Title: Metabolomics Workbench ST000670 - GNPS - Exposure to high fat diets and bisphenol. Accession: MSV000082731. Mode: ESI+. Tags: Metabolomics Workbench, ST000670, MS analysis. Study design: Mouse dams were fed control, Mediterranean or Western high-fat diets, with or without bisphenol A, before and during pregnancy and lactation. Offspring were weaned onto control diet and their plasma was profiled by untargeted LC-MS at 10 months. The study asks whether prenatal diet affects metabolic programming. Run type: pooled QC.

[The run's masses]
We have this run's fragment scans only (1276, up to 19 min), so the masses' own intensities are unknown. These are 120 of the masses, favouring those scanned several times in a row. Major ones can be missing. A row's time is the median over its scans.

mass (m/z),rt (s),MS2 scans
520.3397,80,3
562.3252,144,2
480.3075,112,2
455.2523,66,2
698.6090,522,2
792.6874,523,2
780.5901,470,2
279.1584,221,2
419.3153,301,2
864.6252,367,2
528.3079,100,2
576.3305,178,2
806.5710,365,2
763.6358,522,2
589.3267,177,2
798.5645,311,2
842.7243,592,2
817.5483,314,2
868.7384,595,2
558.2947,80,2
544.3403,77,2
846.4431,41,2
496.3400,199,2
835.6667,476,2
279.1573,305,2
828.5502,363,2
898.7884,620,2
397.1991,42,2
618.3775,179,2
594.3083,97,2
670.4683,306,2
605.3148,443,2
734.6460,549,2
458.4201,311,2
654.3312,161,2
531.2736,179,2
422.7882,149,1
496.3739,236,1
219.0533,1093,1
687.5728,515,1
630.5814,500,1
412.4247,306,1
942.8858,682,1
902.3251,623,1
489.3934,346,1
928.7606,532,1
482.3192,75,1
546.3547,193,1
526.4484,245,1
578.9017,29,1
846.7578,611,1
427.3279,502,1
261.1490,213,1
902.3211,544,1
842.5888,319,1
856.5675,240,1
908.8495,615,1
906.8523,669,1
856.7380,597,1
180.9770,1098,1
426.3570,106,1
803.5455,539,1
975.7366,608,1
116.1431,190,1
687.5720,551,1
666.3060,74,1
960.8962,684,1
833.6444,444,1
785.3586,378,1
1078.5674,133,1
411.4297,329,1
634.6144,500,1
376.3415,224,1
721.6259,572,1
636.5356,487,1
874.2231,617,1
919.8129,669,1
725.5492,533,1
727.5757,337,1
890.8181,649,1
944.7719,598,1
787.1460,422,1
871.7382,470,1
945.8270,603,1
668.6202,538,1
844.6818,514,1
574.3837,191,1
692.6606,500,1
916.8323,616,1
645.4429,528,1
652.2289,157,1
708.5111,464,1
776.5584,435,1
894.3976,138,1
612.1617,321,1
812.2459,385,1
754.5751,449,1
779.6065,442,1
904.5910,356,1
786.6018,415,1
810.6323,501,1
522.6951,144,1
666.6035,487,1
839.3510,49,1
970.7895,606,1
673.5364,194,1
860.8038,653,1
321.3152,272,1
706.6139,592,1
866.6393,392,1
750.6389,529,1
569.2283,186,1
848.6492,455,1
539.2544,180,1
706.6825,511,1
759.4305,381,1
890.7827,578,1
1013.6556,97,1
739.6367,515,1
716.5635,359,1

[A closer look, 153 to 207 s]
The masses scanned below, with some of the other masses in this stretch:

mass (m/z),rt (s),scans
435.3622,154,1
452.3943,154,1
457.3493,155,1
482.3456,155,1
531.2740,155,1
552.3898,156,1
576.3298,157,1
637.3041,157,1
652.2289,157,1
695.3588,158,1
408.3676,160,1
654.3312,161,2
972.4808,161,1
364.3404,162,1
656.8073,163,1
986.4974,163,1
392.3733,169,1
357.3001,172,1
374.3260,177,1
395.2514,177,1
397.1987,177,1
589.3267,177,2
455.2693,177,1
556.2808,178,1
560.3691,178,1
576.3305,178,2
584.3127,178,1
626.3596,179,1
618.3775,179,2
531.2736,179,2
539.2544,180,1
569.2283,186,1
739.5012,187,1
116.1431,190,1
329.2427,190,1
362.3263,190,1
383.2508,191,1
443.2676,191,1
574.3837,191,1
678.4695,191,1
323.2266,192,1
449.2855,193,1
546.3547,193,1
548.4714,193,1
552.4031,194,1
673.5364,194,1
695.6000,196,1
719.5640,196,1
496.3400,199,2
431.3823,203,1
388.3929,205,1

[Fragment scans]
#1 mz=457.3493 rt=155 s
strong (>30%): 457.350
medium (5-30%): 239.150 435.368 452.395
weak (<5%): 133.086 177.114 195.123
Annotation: Likely formula C24H50O6 ([M+Na]+, ion C24H50NaO6+).

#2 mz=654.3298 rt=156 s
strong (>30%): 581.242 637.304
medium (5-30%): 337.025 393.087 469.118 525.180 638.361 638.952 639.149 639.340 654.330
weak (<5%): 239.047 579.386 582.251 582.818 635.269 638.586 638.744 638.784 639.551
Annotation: [M+NH4]+ of C33H50O8P2; best candidate, uncertain: CC(C)(C)c1ccc(OP2(=O)OCC3(CO2)COP(=O)(Oc2ccc(C(C)(C)C)cc2C(C)(C)C)OC3)c(C(C)(C)C)c1.
Fragment ions: 393.087 C15H23O8P2+; 469.118 C21H27O8P2+; 525.180 C25H35O8P2+; 581.242 C29H43O8P2+ loss of C4H11N; 637.304 C33H51O8P2+ loss of NH3; 654.330 C33H54NO8P2+ precursor
Candidates for C33H50O8P2 [M+NH4]+, with the chance of each: CC(C)(C)c1ccc(OP2(=O)OCC3(CO2)COP(=O)(Oc2ccc(C(C)(C)C)cc2C(C)(C)C)OC3)c(C(C)(C)C)c1 0.63; not listed 0.37

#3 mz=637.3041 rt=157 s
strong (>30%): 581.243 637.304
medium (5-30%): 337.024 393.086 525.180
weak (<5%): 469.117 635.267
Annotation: Comes out with scan 2, and together they fit one molecule, C33H50O8P2, as [M+NH4]+ there and [M+H]+ here. So this ion is probably C33H51O8P2+.
Fragment ions: 393.086 C15H23O8P2+; 469.117 C21H27O8P2+; 525.180 C25H35O8P2+; 581.243 C29H43O8P2+ loss of C4H8; 637.304 C33H51O8P2+ precursor

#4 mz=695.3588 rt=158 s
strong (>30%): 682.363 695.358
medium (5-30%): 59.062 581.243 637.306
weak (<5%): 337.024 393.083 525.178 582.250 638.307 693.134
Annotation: Best ion formula, uncertain: C35H57N2O8P2+. Another ion of the same compound would help confirm this.

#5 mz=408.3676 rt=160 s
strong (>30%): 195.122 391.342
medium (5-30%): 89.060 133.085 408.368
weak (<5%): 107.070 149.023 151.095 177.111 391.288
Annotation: [M+NH4]+ of C22H46O5; a weak lead is 2-[2-[2-(2-tetradecoxyethoxy)ethoxy]ethoxy]ethanol, CCCCCCCCCCCCCCOCCOCCOCCOCCO or something close to it.
Fragment ions: 195.122 C8H19O5+; 391.342 C22H47O5+ loss of NH3; 408.368 C22H50NO5+ precursor

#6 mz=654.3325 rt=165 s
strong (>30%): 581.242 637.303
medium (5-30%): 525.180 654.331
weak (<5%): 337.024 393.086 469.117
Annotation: [M+NH4]+ of C33H50O8P2; best candidate, uncertain: CC(C)(C)c1ccc(OP2(=O)OCC3(CO2)COP(=O)(Oc2ccc(C(C)(C)C)cc2C(C)(C)C)OC3)c(C(C)(C)C)c1.
Fragment ions: 525.180 C25H35O8P2+; 581.242 C29H43O8P2+ loss of C4H11N; 637.303 C33H51O8P2+ loss of NH3; 654.331 C33H54NO8P2+ precursor
Candidates for C33H50O8P2 [M+NH4]+, with the chance of each: CC(C)(C)c1ccc(OP2(=O)OCC3(CO2)COP(=O)(Oc2ccc(C(C)(C)C)cc2C(C)(C)C)OC3)c(C(C)(C)C)c1 0.63; not listed 0.37

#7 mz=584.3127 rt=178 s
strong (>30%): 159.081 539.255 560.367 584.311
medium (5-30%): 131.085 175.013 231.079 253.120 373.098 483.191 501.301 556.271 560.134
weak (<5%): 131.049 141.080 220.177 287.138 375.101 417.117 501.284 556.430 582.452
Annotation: Losses from the precursor: C2H7N to 539.255. Small ions: 131.085 C10H11+. No formula scored well. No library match.

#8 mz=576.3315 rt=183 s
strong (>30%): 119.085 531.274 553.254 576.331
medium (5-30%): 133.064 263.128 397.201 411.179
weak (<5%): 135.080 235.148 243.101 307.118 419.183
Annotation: Losses from the precursor: C2H7N to 531.274. Small ions: 119.085 C9H11+. No formula scored well. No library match.

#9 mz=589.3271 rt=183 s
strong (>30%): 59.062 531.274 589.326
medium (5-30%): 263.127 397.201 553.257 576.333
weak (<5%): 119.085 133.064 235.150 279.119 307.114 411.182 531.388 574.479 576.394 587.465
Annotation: Best ion formula, uncertain: C35H45N2O6+. Another ion of the same compound would help confirm this.
Fragment ions: 263.127 C15H19O4+; 397.201 C24H29O5+; 411.182 C24H27O6+; 531.274 C33H39O6+ loss of C2H6N2; 589.326 C35H45N2O6+ precursor

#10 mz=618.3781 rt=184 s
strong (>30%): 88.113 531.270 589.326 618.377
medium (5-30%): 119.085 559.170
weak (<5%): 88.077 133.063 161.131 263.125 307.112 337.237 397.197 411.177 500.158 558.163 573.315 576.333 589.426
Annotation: Small ions: 119.085 C9H11+, 88.113 C5H14N+, 88.077 C4H10NO+. No formula scored well. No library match.

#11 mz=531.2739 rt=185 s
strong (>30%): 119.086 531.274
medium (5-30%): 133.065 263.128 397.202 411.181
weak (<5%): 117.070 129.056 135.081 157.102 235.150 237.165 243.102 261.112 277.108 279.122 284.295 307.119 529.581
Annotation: Best ion formula, uncertain: C33H39O6+. Another ion of the same compound would help confirm this.
Fragment ions: 119.086 C9H11+; 133.065 C9H9O+; 235.150 C18H19+; 263.128 C15H19O4+; 307.119 C16H19O6+; 397.202 C24H29O5+; 411.181 C24H27O6+; 531.274 C33H39O6+ precursor

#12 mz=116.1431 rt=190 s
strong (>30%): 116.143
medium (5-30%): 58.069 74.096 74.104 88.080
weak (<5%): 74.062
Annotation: Likely formula C7H17N ([M+H]+, ion C7H18N+).

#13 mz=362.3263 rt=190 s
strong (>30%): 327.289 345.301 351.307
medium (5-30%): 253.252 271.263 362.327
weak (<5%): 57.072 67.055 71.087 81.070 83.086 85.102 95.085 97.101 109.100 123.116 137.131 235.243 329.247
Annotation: Likely the lipid MG 17:0 (C20H40O4, [M+NH4]+).
Fragment ions: 95.085 C7H11+; 253.252 C17H33O+; 271.263 C17H35O2+ loss of C3H9NO2; 327.289 C20H39O3+ loss of H2O + NH3; 345.301 C20H41O4+ loss of NH3; 362.327 C20H44NO4+ precursor

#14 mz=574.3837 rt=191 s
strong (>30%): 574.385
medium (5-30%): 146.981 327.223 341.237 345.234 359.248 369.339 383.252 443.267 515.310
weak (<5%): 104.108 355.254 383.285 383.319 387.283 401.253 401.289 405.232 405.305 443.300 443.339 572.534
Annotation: Likely formula C28H58NO7P ([M+Na]+, ion C28H58NNaO7P+).

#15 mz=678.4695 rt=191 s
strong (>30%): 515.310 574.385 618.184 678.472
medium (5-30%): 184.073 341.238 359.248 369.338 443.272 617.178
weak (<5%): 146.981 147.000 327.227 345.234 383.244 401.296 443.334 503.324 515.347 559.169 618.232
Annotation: Likely the lipid PS O-29:1 (C35H68NO9P, [M+H]+). This scan alone may not settle the call.
Fragment ions: 184.073 C5H15NO4P+; 369.338 C23H45O3+; 574.385 C30H57NO7P+; 678.472 C35H69NO9P+ precursor

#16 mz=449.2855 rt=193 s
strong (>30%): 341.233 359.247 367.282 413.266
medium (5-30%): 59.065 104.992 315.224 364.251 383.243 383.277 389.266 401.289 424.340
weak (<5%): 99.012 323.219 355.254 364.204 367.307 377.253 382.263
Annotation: Losses from the precursor: 2 H2O to 413.266, C2H4O2 to 389.266. No formula scored well. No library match.

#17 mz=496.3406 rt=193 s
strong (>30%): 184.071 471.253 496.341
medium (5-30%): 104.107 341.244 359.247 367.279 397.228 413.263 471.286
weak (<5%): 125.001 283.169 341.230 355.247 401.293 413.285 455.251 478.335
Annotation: The ion is C24H51NO7P+. This scan alone may not settle the call.

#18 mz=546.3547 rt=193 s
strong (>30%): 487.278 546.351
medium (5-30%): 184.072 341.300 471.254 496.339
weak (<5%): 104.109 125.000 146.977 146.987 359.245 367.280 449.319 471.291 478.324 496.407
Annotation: Tentatively the lipid LPC 18:0 (C26H54NO7P, [M+Na]+).
Fragment ions: 367.280 C20H40NaO4+; 478.324 C22H50NNaO6P+ loss of C4H4O; 487.278 C23H45NaO7P+ loss of C3H9N; 496.339 C24H51NO7P+ loss of C2H3Na; 546.351 C26H54NNaO7P+ precursor

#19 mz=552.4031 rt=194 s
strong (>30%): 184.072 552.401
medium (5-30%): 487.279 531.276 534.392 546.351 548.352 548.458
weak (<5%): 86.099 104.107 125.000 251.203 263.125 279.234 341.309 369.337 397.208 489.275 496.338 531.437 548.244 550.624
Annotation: Elutes with scan 14, and together they fit one molecule, C28H58NO7P, as [M+Na]+ there and [M+H]+ here. Lipid: LPC 20:0 (C28H58NO7P, [M+H]+). Branching and the place of the chain on the backbone are not determined.
Fragment ions: 104.107 C5H14NO+; 125.000 C2H6O4P+; 184.072 C5H15NO4P+; 279.234 C18H31O2+; 369.337 C23H45O3+; 496.338 C24H51NO7P+ loss of C4H8; 534.392 C28H57NO6P+ loss of H2O; 552.401 C28H59NO7P+ precursor

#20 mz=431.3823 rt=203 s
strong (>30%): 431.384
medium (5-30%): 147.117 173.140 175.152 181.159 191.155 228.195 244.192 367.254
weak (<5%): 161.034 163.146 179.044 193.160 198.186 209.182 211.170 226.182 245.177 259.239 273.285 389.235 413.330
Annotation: Small ions: 147.117 C11H15+. Tentative formulas, best first: C24H51N2O4+, score 0.17. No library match.

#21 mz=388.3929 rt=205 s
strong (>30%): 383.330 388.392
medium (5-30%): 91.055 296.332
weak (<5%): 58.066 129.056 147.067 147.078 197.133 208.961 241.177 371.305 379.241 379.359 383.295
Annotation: The ion is C27H50N+.

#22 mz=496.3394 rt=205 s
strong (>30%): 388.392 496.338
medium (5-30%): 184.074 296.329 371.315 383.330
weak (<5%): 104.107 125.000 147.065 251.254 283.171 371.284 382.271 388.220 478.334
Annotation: The ion is C24H51NO7P+. This scan alone may not settle the call. Some main peaks are unassigned, so the spectrum may be mixed.

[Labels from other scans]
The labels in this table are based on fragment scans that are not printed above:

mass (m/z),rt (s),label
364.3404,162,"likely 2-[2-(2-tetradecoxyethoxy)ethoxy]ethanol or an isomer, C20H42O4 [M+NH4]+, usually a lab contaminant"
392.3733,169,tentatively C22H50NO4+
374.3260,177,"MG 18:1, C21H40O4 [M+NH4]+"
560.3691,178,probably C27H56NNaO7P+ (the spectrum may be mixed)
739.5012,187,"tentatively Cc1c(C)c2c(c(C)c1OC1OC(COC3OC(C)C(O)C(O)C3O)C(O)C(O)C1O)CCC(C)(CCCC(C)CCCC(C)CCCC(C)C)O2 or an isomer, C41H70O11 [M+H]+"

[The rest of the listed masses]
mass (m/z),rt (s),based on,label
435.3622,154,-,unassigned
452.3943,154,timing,probably [M+NH4]+ of the molecule that gives 457.3493 (C24H50O6)
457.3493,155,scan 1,probably C24H50O6 [M+Na]+
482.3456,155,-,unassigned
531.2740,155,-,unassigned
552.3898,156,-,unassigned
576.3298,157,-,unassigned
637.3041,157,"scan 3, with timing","probably [M+H]+ of the molecule that gives 654.3312 (C33H50O8P2), usually a lab contaminant"
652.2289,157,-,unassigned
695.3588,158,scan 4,tentatively C35H57N2O8P2+
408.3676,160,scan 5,"tentatively 2-[2-[2-(2-tetradecoxyethoxy)ethoxy]ethoxy]ethanol or an isomer, C22H46O5 [M+NH4]+, usually a lab contaminant"
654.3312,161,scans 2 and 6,"tentatively CC(C)(C)c1ccc(OP2(=O)OCC3(CO2)COP(=O)(Oc2ccc(C(C)(C)C)cc2C(C)(C)C)OC3)c(C(C)(C)C)c1, C33H50O8P2 [M+NH4]+, usually a lab contaminant"
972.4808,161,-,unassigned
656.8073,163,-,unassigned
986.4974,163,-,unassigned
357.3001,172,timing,probably [M+H]+ of the molecule that gives 374.3260 (MG 18:1)
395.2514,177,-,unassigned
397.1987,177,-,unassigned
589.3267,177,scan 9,tentatively C35H45N2O6+
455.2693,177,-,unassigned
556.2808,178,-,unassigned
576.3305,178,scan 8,unassigned
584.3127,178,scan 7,unassigned
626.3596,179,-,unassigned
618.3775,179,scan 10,unassigned
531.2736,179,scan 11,tentatively C33H39O6+
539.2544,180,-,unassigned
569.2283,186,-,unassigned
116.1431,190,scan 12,probably C7H17N [M+H]+
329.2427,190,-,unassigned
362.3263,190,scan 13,"likely MG 17:0, C20H40O4 [M+NH4]+"
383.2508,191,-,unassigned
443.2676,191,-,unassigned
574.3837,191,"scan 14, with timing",probably [M+Na]+ of the molecule that gives 552.4031 (LPC 20:0)
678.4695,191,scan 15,"likely PS O-29:1, C35H68NO9P [M+H]+"
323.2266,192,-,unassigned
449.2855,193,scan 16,unassigned
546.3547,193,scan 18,"tentatively LPC 18:0, C26H54NO7P [M+Na]+"
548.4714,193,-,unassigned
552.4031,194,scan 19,"LPC 20:0, C28H58NO7P [M+H]+"
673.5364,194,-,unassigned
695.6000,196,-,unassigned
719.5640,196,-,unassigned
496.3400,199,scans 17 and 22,probably C24H51NO7P+
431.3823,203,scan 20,unassigned
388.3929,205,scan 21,probably C27H50N+

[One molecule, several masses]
- At 155 s, 2 masses probably come from one molecule, C24H50O6: 457.3493 [M+Na]+ and 452.3943 [M+NH4]+.
- At 161 s, 2 masses probably come from one molecule, tentatively CC(C)(C)c1ccc(OP2(=O)OCC3(CO2)COP(=O)(Oc2ccc(C(C)(C)C)cc2C(C)(C)C)OC3)c(C(C)(C)C)c1 (C33H50O8P2), usually a lab contaminant: 654.3312 [M+NH4]+ and 637.3041 [M+H]+.
- At 177 s, 2 masses probably come from one molecule, MG 18:1 (C21H40O4): 374.3260 [M+NH4]+ and 357.3001 [M+H]+.
- At 194 s, 2 masses probably come from one molecule, LPC 20:0 (C28H58NO7P): 552.4031 [M+H]+ and 574.3837 [M+Na]+.